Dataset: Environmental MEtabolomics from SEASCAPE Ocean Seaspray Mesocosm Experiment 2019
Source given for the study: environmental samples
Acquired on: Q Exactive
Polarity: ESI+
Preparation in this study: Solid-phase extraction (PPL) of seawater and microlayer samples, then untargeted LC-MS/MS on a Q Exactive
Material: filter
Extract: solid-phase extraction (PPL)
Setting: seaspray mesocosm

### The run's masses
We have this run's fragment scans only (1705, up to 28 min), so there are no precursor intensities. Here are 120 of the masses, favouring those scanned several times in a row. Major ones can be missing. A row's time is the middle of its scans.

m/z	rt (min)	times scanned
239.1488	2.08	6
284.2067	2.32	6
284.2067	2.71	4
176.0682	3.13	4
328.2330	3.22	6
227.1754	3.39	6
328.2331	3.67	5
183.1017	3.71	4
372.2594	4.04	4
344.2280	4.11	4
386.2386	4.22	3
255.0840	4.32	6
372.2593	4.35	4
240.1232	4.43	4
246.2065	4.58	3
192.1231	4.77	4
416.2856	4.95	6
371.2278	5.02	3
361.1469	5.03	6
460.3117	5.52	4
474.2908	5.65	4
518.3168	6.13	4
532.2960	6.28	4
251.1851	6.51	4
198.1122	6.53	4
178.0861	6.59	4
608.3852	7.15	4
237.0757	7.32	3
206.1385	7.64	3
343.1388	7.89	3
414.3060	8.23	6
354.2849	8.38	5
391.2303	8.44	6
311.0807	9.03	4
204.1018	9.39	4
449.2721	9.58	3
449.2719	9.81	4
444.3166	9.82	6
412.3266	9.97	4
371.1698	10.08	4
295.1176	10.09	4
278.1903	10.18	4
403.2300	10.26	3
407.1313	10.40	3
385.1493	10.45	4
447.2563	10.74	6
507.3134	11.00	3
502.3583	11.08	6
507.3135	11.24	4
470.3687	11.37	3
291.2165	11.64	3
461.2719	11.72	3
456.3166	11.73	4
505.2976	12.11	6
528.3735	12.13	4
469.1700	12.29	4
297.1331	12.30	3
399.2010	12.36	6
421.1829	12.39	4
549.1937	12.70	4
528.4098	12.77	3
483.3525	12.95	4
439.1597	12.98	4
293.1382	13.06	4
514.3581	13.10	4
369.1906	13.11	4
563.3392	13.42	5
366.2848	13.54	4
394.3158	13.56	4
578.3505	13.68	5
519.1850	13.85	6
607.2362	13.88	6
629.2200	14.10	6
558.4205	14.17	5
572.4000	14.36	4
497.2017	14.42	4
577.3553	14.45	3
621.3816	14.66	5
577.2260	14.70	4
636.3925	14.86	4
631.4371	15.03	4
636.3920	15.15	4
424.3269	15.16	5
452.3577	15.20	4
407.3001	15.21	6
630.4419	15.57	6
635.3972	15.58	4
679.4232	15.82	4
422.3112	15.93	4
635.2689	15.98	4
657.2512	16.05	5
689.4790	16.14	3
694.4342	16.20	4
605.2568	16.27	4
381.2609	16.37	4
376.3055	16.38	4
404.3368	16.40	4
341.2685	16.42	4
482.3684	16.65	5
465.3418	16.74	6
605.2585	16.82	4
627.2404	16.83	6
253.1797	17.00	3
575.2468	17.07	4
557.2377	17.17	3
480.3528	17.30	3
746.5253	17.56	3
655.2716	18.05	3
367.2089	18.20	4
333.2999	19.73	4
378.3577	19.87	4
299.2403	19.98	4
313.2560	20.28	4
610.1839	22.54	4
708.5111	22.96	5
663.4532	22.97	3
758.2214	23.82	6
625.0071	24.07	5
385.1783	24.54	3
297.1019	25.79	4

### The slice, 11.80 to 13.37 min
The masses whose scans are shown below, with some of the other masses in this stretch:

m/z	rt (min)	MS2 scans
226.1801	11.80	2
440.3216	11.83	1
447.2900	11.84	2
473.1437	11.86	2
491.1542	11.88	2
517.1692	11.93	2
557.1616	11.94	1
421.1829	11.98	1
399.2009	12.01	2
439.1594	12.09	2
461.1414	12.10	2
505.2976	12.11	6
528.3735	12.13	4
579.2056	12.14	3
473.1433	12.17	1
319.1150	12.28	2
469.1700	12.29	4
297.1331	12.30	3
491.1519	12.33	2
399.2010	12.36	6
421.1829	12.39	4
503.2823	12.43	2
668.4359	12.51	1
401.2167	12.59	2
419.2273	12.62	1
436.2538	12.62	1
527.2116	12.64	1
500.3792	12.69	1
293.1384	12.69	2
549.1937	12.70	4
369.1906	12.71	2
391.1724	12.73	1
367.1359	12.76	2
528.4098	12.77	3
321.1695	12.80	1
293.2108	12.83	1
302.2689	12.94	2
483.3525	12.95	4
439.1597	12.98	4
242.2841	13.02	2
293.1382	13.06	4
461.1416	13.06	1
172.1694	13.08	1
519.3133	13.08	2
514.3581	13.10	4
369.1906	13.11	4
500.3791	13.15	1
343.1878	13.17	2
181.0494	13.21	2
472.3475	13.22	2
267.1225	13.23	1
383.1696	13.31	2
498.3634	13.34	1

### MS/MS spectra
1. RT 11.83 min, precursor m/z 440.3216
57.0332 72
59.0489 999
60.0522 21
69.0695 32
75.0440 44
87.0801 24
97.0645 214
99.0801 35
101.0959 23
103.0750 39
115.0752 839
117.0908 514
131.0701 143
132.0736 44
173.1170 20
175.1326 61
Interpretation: Likely formula C21H42O8 ([M+NH4]+, ion C21H46NO8+). (p = 0.99). Class: Organooxygen compounds.
Structure candidates for C21H42O8 [M+NH4]+, most likely first: CC(O)COC(C)COC(C)COC(C)COC(C)COC(C)COCC1CO1 (in silico): 10%; CC(=O)COC(C)COC(C)COC(C)COC(C)COC(C)COC(C)CO (in silico): 3%; not listed: 87%
Peak assignments: 57.0332 C3H5O+; 59.0489 C3H7O+; 75.0440 C3H7O2+; 97.0645 C6H9O+; 115.0752 C6H11O2+; 117.0908 C6H13O2+; 131.0701 C6H11O3+; 175.1326 C9H19O3+

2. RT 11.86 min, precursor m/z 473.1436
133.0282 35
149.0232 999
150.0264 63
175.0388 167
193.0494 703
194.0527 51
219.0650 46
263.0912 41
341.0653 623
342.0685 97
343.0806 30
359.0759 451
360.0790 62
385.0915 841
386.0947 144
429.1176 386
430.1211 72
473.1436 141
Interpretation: Tentatively O=C1OCCOCCOC(=O)c2cccc(c2)C(=O)OCCOCCOC(=O)c2cccc1c2 or a related isomer (C24H24O10, [M+H]+). (p = 0.52). Class: Carboxylic acids and derivatives.
Peak assignments: 149.0232 C8H5O3+; 175.0388 C10H7O3+; 193.0494 C10H9O4+; 219.0650 C12H11O4+; 263.0912 C14H15O5+; 341.0653 C18H13O7+; 359.0759 C18H15O8+; 385.0915 C20H17O8+ (loss of C4H8O2); 429.1176 C22H21O9+ (loss of C2H4O); 473.1436 precursor

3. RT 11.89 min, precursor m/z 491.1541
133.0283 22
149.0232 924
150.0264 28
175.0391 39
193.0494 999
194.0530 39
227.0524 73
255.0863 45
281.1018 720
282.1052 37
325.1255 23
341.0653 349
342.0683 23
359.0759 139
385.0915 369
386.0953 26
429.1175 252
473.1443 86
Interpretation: Tentatively O=C(OCCO)c1ccc(C(=O)OCCOC(=O)c2ccc(C(=O)OCCOCCO)cc2)cc1 or a related isomer (C24H26O11, [M+H]+). (p = 0.52). Class: Carboxylic acids and derivatives.
Structure candidates for C24H26O11 [M+H]+, most likely first: O=C(OCCO)c1ccc(C(=O)OCCOC(=O)c2ccc(C(=O)OCCOCCO)cc2)cc1: 24%; not listed: 76%
Peak assignments: 149.0232 C8H5O3+; 193.0494 C10H9O4+; 255.0863 C12H15O6+; 281.1018 C14H17O6+; 341.0653 C18H13O7+; 359.0759 C18H15O8+; 385.0915 C20H17O8+; 429.1175 C22H21O9+ (loss of C2H6O2); 473.1443 C24H25O10+ (loss of H2O)

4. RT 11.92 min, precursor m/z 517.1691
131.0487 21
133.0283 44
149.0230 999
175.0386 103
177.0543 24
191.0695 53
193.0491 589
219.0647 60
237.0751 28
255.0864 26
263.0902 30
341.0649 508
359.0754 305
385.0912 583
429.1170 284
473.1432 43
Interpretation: Likely formula C26H28O11 ([M+H]+, ion C26H29O11+). (p = 0.90). Class: Carboxylic acids and derivatives.
Structure candidates for C26H28O11 [M+H]+, most likely first: O=C1OCCOCCOCCOC(=O)c2ccc(cc2)C(=O)OCCOCCOC(=O)c2ccc1cc2 (in silico): 9%; O=C1OCCOCCOCCOCCOC(=O)c2ccc(cc2)C(=O)OCCOC(=O)c2ccc1cc2 (in silico): 3%; not listed: 88%
Peak assignments: 133.0283 C8H5O2+; 149.0230 C8H5O3+; 175.0386 C10H7O3+; 191.0695 C11H11O3+; 193.0491 C10H9O4+; 219.0647 C12H11O4+; 341.0649 C18H13O7+; 359.0754 C18H15O8+; 385.0912 C20H17O8+; 429.1170 C22H21O9+ (loss of C4H8O2); 473.1432 C24H25O10+ (loss of C2H4O)

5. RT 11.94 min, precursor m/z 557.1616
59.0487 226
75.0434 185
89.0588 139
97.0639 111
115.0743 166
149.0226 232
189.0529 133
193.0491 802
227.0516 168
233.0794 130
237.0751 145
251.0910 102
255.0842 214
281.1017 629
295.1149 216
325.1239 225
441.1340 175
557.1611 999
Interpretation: Ion formula probably C26H30NaO12+. (p = 0.53).
Peak assignments: 59.0487 C3H7O+; 75.0434 C3H7O2+; 89.0588 C4H9O2+; 97.0639 C6H9O+; 115.0743 C6H11O2+; 149.0226 C8H5O3+; 189.0529 C9H10NaO3+; 193.0491 C10H9O4+; 227.0516 C8H12NaO6+; 237.0751 C12H13O5+; 251.0910 C13H15O5+; 255.0842 C10H16NaO6+; 281.1017 C14H17O6+; 295.1149 C13H20NaO6+; 557.1611 precursor

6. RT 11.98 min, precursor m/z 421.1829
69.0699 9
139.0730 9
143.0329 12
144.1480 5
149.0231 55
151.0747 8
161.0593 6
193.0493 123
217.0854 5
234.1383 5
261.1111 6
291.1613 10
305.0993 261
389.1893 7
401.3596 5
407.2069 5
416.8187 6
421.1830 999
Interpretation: Likely formula C20H30O8 ([M+Na]+, ion C20H30NaO8+). (p = 0.84). Class: Benzene and substituted derivatives.
Structure candidates for C20H30O8 [M+Na]+, most likely first: bis[2-(2-ethoxyethoxy)ethyl] benzene-1,2-dicarboxylate, CCOCCOCCOC(=O)c1ccccc1C(=O)OCCOCCOCC: 24%; bis[2-(2-ethoxyethoxy)ethyl] benzene-1,3-dicarboxylate, CCOCCOCCOC(=O)c1cccc(C(=O)OCCOCCOCC)c1: 6%; bis[2-(2-ethoxyethoxy)ethyl] benzene-1,4-dicarboxylate, CCOCCOCCOC(=O)c1ccc(C(=O)OCCOCCOCC)cc1: 5%; bis[1-(1-ethoxyethoxy)ethyl] benzene-1,4-dicarboxylate, CCOC(C)OC(C)OC(=O)c1ccc(C(=O)OC(C)OC(C)OCC)cc1: 4%; CC(O)COCC(C)OC(=O)c1ccc(C(=O)OC(C)COCC(C)O)cc1: 4%; not listed: 57%
Peak assignments: 143.0329 C6H7O4+; 149.0231 C8H5O3+; 193.0493 C10H9O4+; 305.0993 C14H18NaO6+; 421.1830 precursor

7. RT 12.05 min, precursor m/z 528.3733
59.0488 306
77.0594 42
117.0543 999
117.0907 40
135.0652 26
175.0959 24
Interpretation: Likely formula C25H50O10 ([M+NH4]+, ion C25H54NO10+). (p = 0.89).
Peak assignments: 59.0488 C3H7O+; 77.0594 C3H9O2+; 117.0543 C5H9O3+; 117.0907 C6H13O2+

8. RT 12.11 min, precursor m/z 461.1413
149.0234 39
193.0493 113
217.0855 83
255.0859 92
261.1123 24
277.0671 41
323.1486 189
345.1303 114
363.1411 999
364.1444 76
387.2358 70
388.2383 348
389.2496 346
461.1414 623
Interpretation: Likely formula C21H26O10 ([M+Na]+, ion C21H26NaO10+). (p = 0.87).
Peak assignments: 193.0493 C10H9O4+; 217.0855 C13H13O3+; 255.0859 C12H15O6+; 277.0671 C12H14NaO6+; 323.1486 C17H23O6+; 345.1303 C17H22NaO6+; 363.1411 C17H24NaO7+ (loss of C4H2O3); 461.1414 precursor

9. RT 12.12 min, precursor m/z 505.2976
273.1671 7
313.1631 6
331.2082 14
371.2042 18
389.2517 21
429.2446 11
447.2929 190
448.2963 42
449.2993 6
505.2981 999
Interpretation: Likely formula C23H46O10 ([M+Na]+, ion C23H46NaO10+). (p = 0.97).
Structure candidates for C23H46O10 [M+Na]+, most likely first: CC(O)COC(C)COC(C)COC(C)COC(C)COC(C)COC(C)COCC(=O)O (in silico): 12%; CC(CO)OCC(C)OCC(C)OCC(C)OCC(C)OCC(C)OCC(C)OCC(=O)O (in silico): 7%; not listed: 81%
Peak assignments: 331.2082 C15H32NaO6+; 371.2042 C17H32NaO7+; 389.2517 C18H38NaO7+; 429.2446 C20H38NaO8+ (loss of C3H8O2); 447.2929 C21H44NaO8+ (loss of C2H2O2); 505.2981 precursor

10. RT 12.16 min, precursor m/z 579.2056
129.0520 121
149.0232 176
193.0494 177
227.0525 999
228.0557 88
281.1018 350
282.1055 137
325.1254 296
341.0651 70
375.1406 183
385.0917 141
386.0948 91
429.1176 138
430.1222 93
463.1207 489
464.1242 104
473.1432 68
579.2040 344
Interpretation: Likely formula C26H36O13 ([M+Na]+, ion C26H36NaO13+). A better scan would help confirm this. (p = 0.81).
Peak assignments: 129.0520 C4H10NaO3+; 149.0232 C8H5O3+; 193.0494 C10H9O4+; 227.0525 C8H12NaO6+; 281.1018 C14H17O6+; 325.1254 C14H22NaO7+; 375.1406 C18H24NaO7+; 463.1207 C20H24NaO11+; 473.1432 C24H25O10+; 579.2040 precursor

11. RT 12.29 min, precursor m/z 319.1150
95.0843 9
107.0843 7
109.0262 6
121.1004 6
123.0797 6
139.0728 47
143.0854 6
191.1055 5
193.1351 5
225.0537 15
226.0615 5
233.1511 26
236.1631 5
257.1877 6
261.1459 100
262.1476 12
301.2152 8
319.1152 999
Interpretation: Ion formula probably C15H20NaO6+.

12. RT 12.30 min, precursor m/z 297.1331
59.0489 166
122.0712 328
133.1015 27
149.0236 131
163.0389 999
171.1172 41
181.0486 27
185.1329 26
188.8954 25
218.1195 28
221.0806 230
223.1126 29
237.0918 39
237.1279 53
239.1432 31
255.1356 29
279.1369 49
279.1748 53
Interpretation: Likely formula C15H20O6 ([M+H]+, ion C15H21O6+). (p = 0.92). Class: Benzene and substituted derivatives.
Peak assignments: 59.0489 C3H7O+; 149.0236 C8H5O3+; 163.0389 C9H7O3+; 171.1172 C13H15+; 221.0806 C12H13O4+ (loss of C3H8O2)

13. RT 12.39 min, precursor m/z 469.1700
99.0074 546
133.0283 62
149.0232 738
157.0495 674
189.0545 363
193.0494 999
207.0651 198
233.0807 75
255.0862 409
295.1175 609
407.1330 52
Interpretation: The ion is C22H29O11+. (p = 0.92).
Peak assignments: 99.0074 C4H3O3+; 133.0283 C8H5O2+; 149.0232 C8H5O3+; 157.0495 C7H9O4+; 189.0545 C11H9O3+; 193.0494 C10H9O4+; 207.0651 C11H11O4+; 233.0807 C13H13O4+; 255.0862 C12H15O6+; 295.1175 C15H19O6+; 407.1330 C20H23O9+ (loss of C2H6O2)

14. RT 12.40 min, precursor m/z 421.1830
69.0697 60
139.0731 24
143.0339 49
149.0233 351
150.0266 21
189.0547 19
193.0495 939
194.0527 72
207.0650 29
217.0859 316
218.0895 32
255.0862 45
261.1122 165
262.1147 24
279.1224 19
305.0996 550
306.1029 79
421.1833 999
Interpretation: Likely formula C20H30O8 ([M+Na]+, ion C20H30NaO8+). (p = 0.85). Class: Benzene and substituted derivatives.
Structure candidates for C20H30O8 [M+Na]+, most likely first: bis[2-(2-ethoxyethoxy)ethyl] benzene-1,2-dicarboxylate, CCOCCOCCOC(=O)c1ccccc1C(=O)OCCOCCOCC: 17%; bis[2-(2-ethoxyethoxy)ethyl] benzene-1,3-dicarboxylate, CCOCCOCCOC(=O)c1cccc(C(=O)OCCOCCOCC)c1: 9%; bis[2-(2-ethoxyethoxy)ethyl] benzene-1,4-dicarboxylate, CCOCCOCCOC(=O)c1ccc(C(=O)OCCOCCOCC)cc1: 8%; bis[1-(1-ethoxyethoxy)ethyl] benzene-1,4-dicarboxylate, CCOC(C)OC(C)OC(=O)c1ccc(C(=O)OC(C)OC(C)OCC)cc1: 5%; bis[2,2-bis(hydroxymethyl)butyl] benzene-1,4-dicarboxylate, CCC(CO)(CO)COC(=O)c1ccc(C(=O)OCC(CC)(CO)CO)cc1: 4%; not listed: 57%
Peak assignments: 69.0697 C5H9+; 143.0339 C6H7O4+; 149.0233 C8H5O3+; 193.0495 C10H9O4+; 217.0859 C13H13O3+; 255.0862 C12H15O6+; 261.1122 C15H17O4+; 305.0996 C14H18NaO6+; 421.1833 precursor

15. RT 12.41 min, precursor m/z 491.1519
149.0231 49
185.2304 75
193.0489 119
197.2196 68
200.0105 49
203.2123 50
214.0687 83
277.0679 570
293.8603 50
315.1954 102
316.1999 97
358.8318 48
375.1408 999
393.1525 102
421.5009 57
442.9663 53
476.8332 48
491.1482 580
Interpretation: Likely formula C22H28O11 ([M+Na]+, ion C22H28NaO11+). (p = 0.78).
Peak assignments: 149.0231 C8H5O3+; 193.0489 C10H9O4+; 277.0679 C12H14NaO6+; 375.1408 C18H24NaO7+; 393.1525 C18H26NaO8+ (loss of C4H2O3); 491.1482 precursor

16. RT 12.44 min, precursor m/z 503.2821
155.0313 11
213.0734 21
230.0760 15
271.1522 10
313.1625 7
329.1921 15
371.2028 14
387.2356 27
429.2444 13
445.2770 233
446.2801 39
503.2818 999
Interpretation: Ion formula probably C23H44NaO10+. (p = 0.69).
Peak assignments: 155.0313 C5H8NaO4+; 213.0734 C8H14NaO5+; 271.1522 C12H24NaO5+; 329.1921 C15H30NaO6+; 371.2028 C17H32NaO7+; 387.2356 C18H36NaO7+; 429.2444 C20H38NaO8+ (loss of C3H6O2); 445.2770 C21H42NaO8+ (loss of C2H2O2); 503.2818 precursor

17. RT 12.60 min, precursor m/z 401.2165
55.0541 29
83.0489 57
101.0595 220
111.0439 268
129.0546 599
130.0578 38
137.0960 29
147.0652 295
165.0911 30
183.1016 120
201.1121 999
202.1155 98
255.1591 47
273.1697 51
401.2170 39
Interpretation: The ion is C20H33O8+. (p = 1.00). Class: Carboxylic acids and derivatives.
Peak assignments: 83.0489 C5H7O+; 101.0595 C5H9O2+; 111.0439 C6H7O2+; 129.0546 C6H9O3+; 147.0652 C6H11O4+; 183.1016 C10H15O3+; 201.1121 C10H17O4+; 255.1591 C14H23O4+; 273.1697 C14H25O5+; 401.2170 precursor

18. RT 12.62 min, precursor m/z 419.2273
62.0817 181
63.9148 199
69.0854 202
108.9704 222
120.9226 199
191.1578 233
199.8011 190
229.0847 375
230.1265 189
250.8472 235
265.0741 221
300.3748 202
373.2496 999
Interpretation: The ion is C20H35O9+. This ion alone may not settle the call.

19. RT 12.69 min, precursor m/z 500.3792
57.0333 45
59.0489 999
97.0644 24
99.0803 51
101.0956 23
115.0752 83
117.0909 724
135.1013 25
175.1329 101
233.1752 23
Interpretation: [M+NH4]+ of C24H50O9, probably PPG (8), CC(O)COC(C)COC(C)COC(C)COC(C)COC(C)COC(C)COC(C)CO. (p = 0.72). Class: Organooxygen compounds.
Structure candidates for C24H50O9 [M+NH4]+, most likely first: PPG (8), CC(O)COC(C)COC(C)COC(C)COC(C)COC(C)COC(C)COC(C)CO: 72%; CC(O)COC(C)COC(C)COC(C)COCC(C)OCC(C)OCC(C)OCC(C)O: 6%; not listed: 22%
Peak assignments: 57.0333 C3H5O+; 59.0489 C3H7O+; 99.0803 C6H11O+; 115.0752 C6H11O2+; 117.0909 C6H13O2+; 175.1329 C9H19O3+

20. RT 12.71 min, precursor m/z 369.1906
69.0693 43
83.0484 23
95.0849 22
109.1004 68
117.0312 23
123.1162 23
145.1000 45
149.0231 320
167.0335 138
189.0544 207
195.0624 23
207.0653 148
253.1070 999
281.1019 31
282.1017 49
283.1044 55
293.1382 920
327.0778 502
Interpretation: Likely formula C19H28O7 ([M+H]+, ion C19H29O7+). (p = 0.81).
Peak assignments: 69.0693 C5H9+; 109.1004 C8H13+; 145.1000 C11H13+; 149.0231 C8H5O3+; 167.0335 C8H7O4+; 189.0544 C11H9O3+; 207.0653 C11H11O4+; 253.1070 C13H17O5+; 293.1382 C16H21O5+ (loss of C3H8O2)

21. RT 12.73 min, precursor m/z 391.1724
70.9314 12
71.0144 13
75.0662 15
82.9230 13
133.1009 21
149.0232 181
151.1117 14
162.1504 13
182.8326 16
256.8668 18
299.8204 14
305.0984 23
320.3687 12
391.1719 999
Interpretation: Comes out with scan 20, and together they fit one molecule, C19H28O7, as [M+H]+ there and [M+Na]+ here. That would make the ion C19H28NaO7+.
Peak assignments: 133.1009 C10H13+; 149.0232 C8H5O3+; 151.1117 C10H15O+; 305.0984 C14H18NaO6+ (loss of C5H10O); 391.1719 precursor

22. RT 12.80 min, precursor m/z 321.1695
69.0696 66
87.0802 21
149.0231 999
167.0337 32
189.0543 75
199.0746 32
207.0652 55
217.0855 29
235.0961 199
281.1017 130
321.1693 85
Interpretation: Ion formula probably C18H25O5+. (p = 0.83).
Structure candidates, most likely first: bis(3-hydroxy-2,2-dimethylpropyl) benzene-1,2-dicarboxylate, CC(C)(CO)COC(=O)c1ccccc1C(=O)OCC(C)(C)CO as [M+H-H2O]+: 6%; O=C1OCCCCCOCCCCCOC(=O)c2ccccc21 as [M+H]+ (in silico): 4%; not listed: 90%
Peak assignments: 69.0696 C5H9+; 149.0231 C8H5O3+; 189.0543 C11H9O3+; 207.0652 C11H11O4+; 235.0961 C13H15O4+ (loss of C5H10O); 321.1693 precursor

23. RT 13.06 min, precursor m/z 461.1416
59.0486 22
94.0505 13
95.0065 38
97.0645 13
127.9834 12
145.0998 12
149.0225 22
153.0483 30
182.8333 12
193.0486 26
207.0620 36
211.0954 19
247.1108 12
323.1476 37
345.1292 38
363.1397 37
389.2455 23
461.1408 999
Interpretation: Ion formula probably C21H26NaO10+.

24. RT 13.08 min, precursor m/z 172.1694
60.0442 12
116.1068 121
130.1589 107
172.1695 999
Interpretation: [M+H]+ of C10H21NO, probably N,N-Dibutylacetamide, CCCCN(CCCC)C(C)=O. (p = 0.71).
Structure candidates for C10H21NO [M+H]+, most likely first: N,N-Dibutylacetamide, CCCCN(CCCC)C(C)=O: 71%; not listed: 29%
Peak assignments: 60.0442 C2H6NO+; 116.1068 C6H14NO+ from *N(CCCC)C(C)=O; 130.1589 C8H20N+ (loss of C2H2O); 172.1695 precursor

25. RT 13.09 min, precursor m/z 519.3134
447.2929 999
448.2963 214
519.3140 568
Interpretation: Likely formula C24H48O10 ([M+Na]+, ion C24H48NaO10+). (p = 0.85). Class: Carboxylic acids and derivatives.
Structure candidates for C24H48O10 [M+Na]+, most likely first: CC(O)COC(C)COC(C)COC(C)COC(C)COC(C)COC(C)COCCC(=O)O: 22%; CC(O)COC(C)COC(C)COC(C)COC(C)COC(C)COC(C)COC(C)C(=O)O (in silico): 4%; CCCCCCCOCCOCCOCCOCCOCCOCCOCCOCCC(=O)O: 3%; CC(CO)OCC(C)OCC(C)OCC(C)OCC(C)OCC(C)OCC(C)OCCC(=O)O (in silico): 3%; not listed: 68%
Peak assignments: 447.2929 C21H44NaO8+ (loss of C3H4O2); 519.3140 precursor

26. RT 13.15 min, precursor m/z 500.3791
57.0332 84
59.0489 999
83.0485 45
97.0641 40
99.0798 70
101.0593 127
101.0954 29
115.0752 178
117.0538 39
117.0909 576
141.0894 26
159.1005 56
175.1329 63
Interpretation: [M+NH4]+ of C24H50O9, probably PPG (8), CC(O)COC(C)COC(C)COC(C)COC(C)COC(C)COC(C)COC(C)CO. (p = 0.70). Class: Organooxygen compounds.
Structure candidates for C24H50O9 [M+NH4]+, most likely first: PPG (8), CC(O)COC(C)COC(C)COC(C)COC(C)COC(C)COC(C)COC(C)CO: 70%; CC(O)COC(C)COC(C)COC(C)COCC(C)OCC(C)OCC(C)OCC(C)O: 6%; not listed: 24%
Peak assignments: 57.0332 C3H5O+; 59.0489 C3H7O+; 83.0485 C5H7O+; 97.0641 C6H9O+; 99.0798 C6H11O+; 101.0593 C5H9O2+; 115.0752 C6H11O2+; 117.0909 C6H13O2+; 159.1005 C8H15O3+; 175.1329 C9H19O3+

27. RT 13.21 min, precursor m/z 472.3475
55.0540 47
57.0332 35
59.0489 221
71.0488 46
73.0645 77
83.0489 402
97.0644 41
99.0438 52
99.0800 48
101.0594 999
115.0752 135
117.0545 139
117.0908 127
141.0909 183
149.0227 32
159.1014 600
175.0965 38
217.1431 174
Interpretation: Ion formula probably C22H50NO9+. (p = 0.53).
Peak assignments: 55.0540 C4H7+; 59.0489 C3H7O+; 71.0488 C4H7O+; 73.0645 C4H9O+; 83.0489 C5H7O+; 97.0644 C6H9O+; 99.0438 C5H7O2+; 99.0800 C6H11O+; 101.0594 C5H9O2+; 115.0752 C6H11O2+; 117.0545 C5H9O3+; 117.0908 C6H13O2+; 141.0909 C8H13O2+; 159.1014 C8H15O3+; 217.1431 C11H21O4+

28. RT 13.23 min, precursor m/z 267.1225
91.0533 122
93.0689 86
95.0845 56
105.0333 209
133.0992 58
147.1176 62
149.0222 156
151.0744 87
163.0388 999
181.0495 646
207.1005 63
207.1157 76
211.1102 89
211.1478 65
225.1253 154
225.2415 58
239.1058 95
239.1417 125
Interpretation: Formula candidates: C14H19O5+ 0.08. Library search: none.

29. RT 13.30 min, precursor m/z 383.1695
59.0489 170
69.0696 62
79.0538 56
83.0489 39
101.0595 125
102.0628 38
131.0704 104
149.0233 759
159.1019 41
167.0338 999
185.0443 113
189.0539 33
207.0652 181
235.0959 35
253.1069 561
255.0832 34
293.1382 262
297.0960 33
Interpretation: Likely formula C19H26O8 ([M+H]+, ion C19H27O8+). (p = 0.74). Class: Benzene and substituted derivatives.
Peak assignments: 59.0489 C3H7O+; 69.0696 C5H9+; 79.0538 C6H7+; 101.0595 C5H9O2+; 131.0704 C6H11O3+; 149.0233 C8H5O3+; 159.1019 C8H15O3+; 167.0338 C8H7O4+; 185.0443 C8H9O5+; 207.0652 C11H11O4+; 253.1069 C13H17O5+; 293.1382 C16H21O5+ (loss of C3H6O3)

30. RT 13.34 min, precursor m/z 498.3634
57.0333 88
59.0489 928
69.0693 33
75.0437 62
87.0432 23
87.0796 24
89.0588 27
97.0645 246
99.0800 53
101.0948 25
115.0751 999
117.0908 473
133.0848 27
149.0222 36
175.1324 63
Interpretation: Likely formula C24H48O9 ([M+NH4]+, ion C24H52NO9+). (p = 0.87). Class: Organooxygen compounds.
Peak assignments: 57.0333 C3H5O+; 59.0489 C3H7O+; 75.0437 C3H7O2+; 97.0645 C6H9O+; 99.0800 C6H11O+; 115.0751 C6H11O2+; 117.0908 C6H13O2+; 175.1324 C9H19O3+

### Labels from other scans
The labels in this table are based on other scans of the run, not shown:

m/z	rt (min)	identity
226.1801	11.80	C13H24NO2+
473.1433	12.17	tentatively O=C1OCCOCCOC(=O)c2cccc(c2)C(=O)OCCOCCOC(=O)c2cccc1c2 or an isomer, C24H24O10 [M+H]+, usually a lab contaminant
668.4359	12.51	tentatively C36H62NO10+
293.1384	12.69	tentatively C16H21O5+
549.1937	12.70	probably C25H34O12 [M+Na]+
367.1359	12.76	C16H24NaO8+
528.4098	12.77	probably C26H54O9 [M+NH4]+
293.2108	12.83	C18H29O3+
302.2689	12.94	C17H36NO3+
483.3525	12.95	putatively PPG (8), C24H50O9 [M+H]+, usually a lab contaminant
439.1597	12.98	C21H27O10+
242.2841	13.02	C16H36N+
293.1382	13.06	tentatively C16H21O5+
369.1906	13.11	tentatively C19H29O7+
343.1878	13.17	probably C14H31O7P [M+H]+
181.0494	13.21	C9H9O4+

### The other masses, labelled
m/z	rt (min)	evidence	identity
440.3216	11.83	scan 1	probably C21H42O8 [M+NH4]+
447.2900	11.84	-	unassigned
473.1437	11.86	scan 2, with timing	tentatively O=C1OCCOCCOC(=O)c2cccc(c2)C(=O)OCCOCCOC(=O)c2cccc1c2 or an isomer, C24H24O10 [M+H]+, usually a lab contaminant, though it may just be [M+H-H2O]+ of the molecule that gives 491.1542 (C24H26O11), usually a lab contaminant
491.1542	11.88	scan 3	tentatively O=C(OCCO)c1ccc(C(=O)OCCOC(=O)c2ccc(C(=O)OCCOCCO)cc2)cc1 or an isomer, C24H26O11 [M+H]+, usually a lab contaminant
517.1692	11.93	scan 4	probably C26H28O11 [M+H]+
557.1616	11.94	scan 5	tentatively C26H30NaO12+
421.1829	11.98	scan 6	probably C20H30O8 [M+Na]+
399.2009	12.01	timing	probably [M+H]+ of the molecule that gives 421.1829 (C20H30O8)
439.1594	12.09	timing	probably [M+H]+ of the molecule that gives 461.1414 (C21H26O10)
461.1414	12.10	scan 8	probably C21H26O10 [M+Na]+
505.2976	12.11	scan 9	probably C23H46O10 [M+Na]+
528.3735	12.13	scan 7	probably C25H50O10 [M+NH4]+
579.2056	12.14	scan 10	probably C26H36O13 [M+Na]+
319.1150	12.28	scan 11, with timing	probably [M+Na]+ of the molecule that gives 297.1331 (C15H20O6)
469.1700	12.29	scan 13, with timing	probably [M+H]+ of the molecule that gives 491.1519 (C22H28O11)
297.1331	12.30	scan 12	probably C15H20O6 [M+H]+
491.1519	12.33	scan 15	probably C22H28O11 [M+Na]+
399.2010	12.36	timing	probably [M+H]+ of the molecule that gives 421.1829 (C20H30O8)
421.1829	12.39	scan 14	probably C20H30O8 [M+Na]+
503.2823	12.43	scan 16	tentatively C23H44NaO10+
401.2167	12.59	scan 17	C20H33O8+
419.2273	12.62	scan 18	probably C20H35O9+
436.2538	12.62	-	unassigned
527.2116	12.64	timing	probably [M+H]+ of the molecule that gives 549.1937 (C25H34O12)
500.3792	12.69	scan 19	likely PPG (8), C24H50O9 [M+NH4]+, usually a lab contaminant
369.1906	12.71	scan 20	probably C19H28O7 [M+H]+
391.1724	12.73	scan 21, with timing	probably [M+Na]+ of the molecule that gives 369.1906 (C19H28O7)
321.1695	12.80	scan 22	tentatively C18H25O5+
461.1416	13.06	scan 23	tentatively C21H26NaO10+
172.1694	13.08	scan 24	likely N,N-Dibutylacetamide, C10H21NO [M+H]+, usually a lab contaminant
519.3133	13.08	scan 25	probably C24H48O10 [M+Na]+
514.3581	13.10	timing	probably [M+NH4]+ of the molecule that gives 519.3133 (C24H48O10)
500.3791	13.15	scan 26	likely PPG (8), C24H50O9 [M+NH4]+, usually a lab contaminant
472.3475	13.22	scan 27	tentatively C22H50NO9+
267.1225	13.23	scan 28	unassigned
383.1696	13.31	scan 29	probably C19H26O8 [M+H]+
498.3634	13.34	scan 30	probably C24H48O9 [M+NH4]+

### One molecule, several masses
- At 11.98 min, 2 masses probably come from one molecule, C20H30O8: 421.1829 [M+Na]+ and 399.2009 [M+H]+.
- At 12.10 min, 2 masses probably come from one molecule, C21H26O10: 461.1414 [M+Na]+ and 439.1594 [M+H]+.
- At 12.30 min, 2 masses probably come from one molecule, C15H20O6: 297.1331 [M+H]+ and 319.1150 [M+Na]+.
- At 12.33 min, 2 masses probably come from one molecule, C22H28O11: 491.1519 [M+Na]+ and 469.1700 [M+H]+.
- At 12.39 min, 2 masses probably come from one molecule, C20H30O8: 421.1829 [M+Na]+ and 399.2010 [M+H]+.
- At 12.70 min, 2 masses probably come from one molecule, C25H34O12: 549.1937 [M+Na]+ and 527.2116 [M+H]+.
- At 12.71 min, 2 masses probably come from one molecule, C19H28O7: 369.1906 [M+H]+ and 391.1724 [M+Na]+.
- At 13.08 min, 2 masses probably come from one molecule, C24H48O10: 519.3133 [M+Na]+ and 514.3581 [M+NH4]+.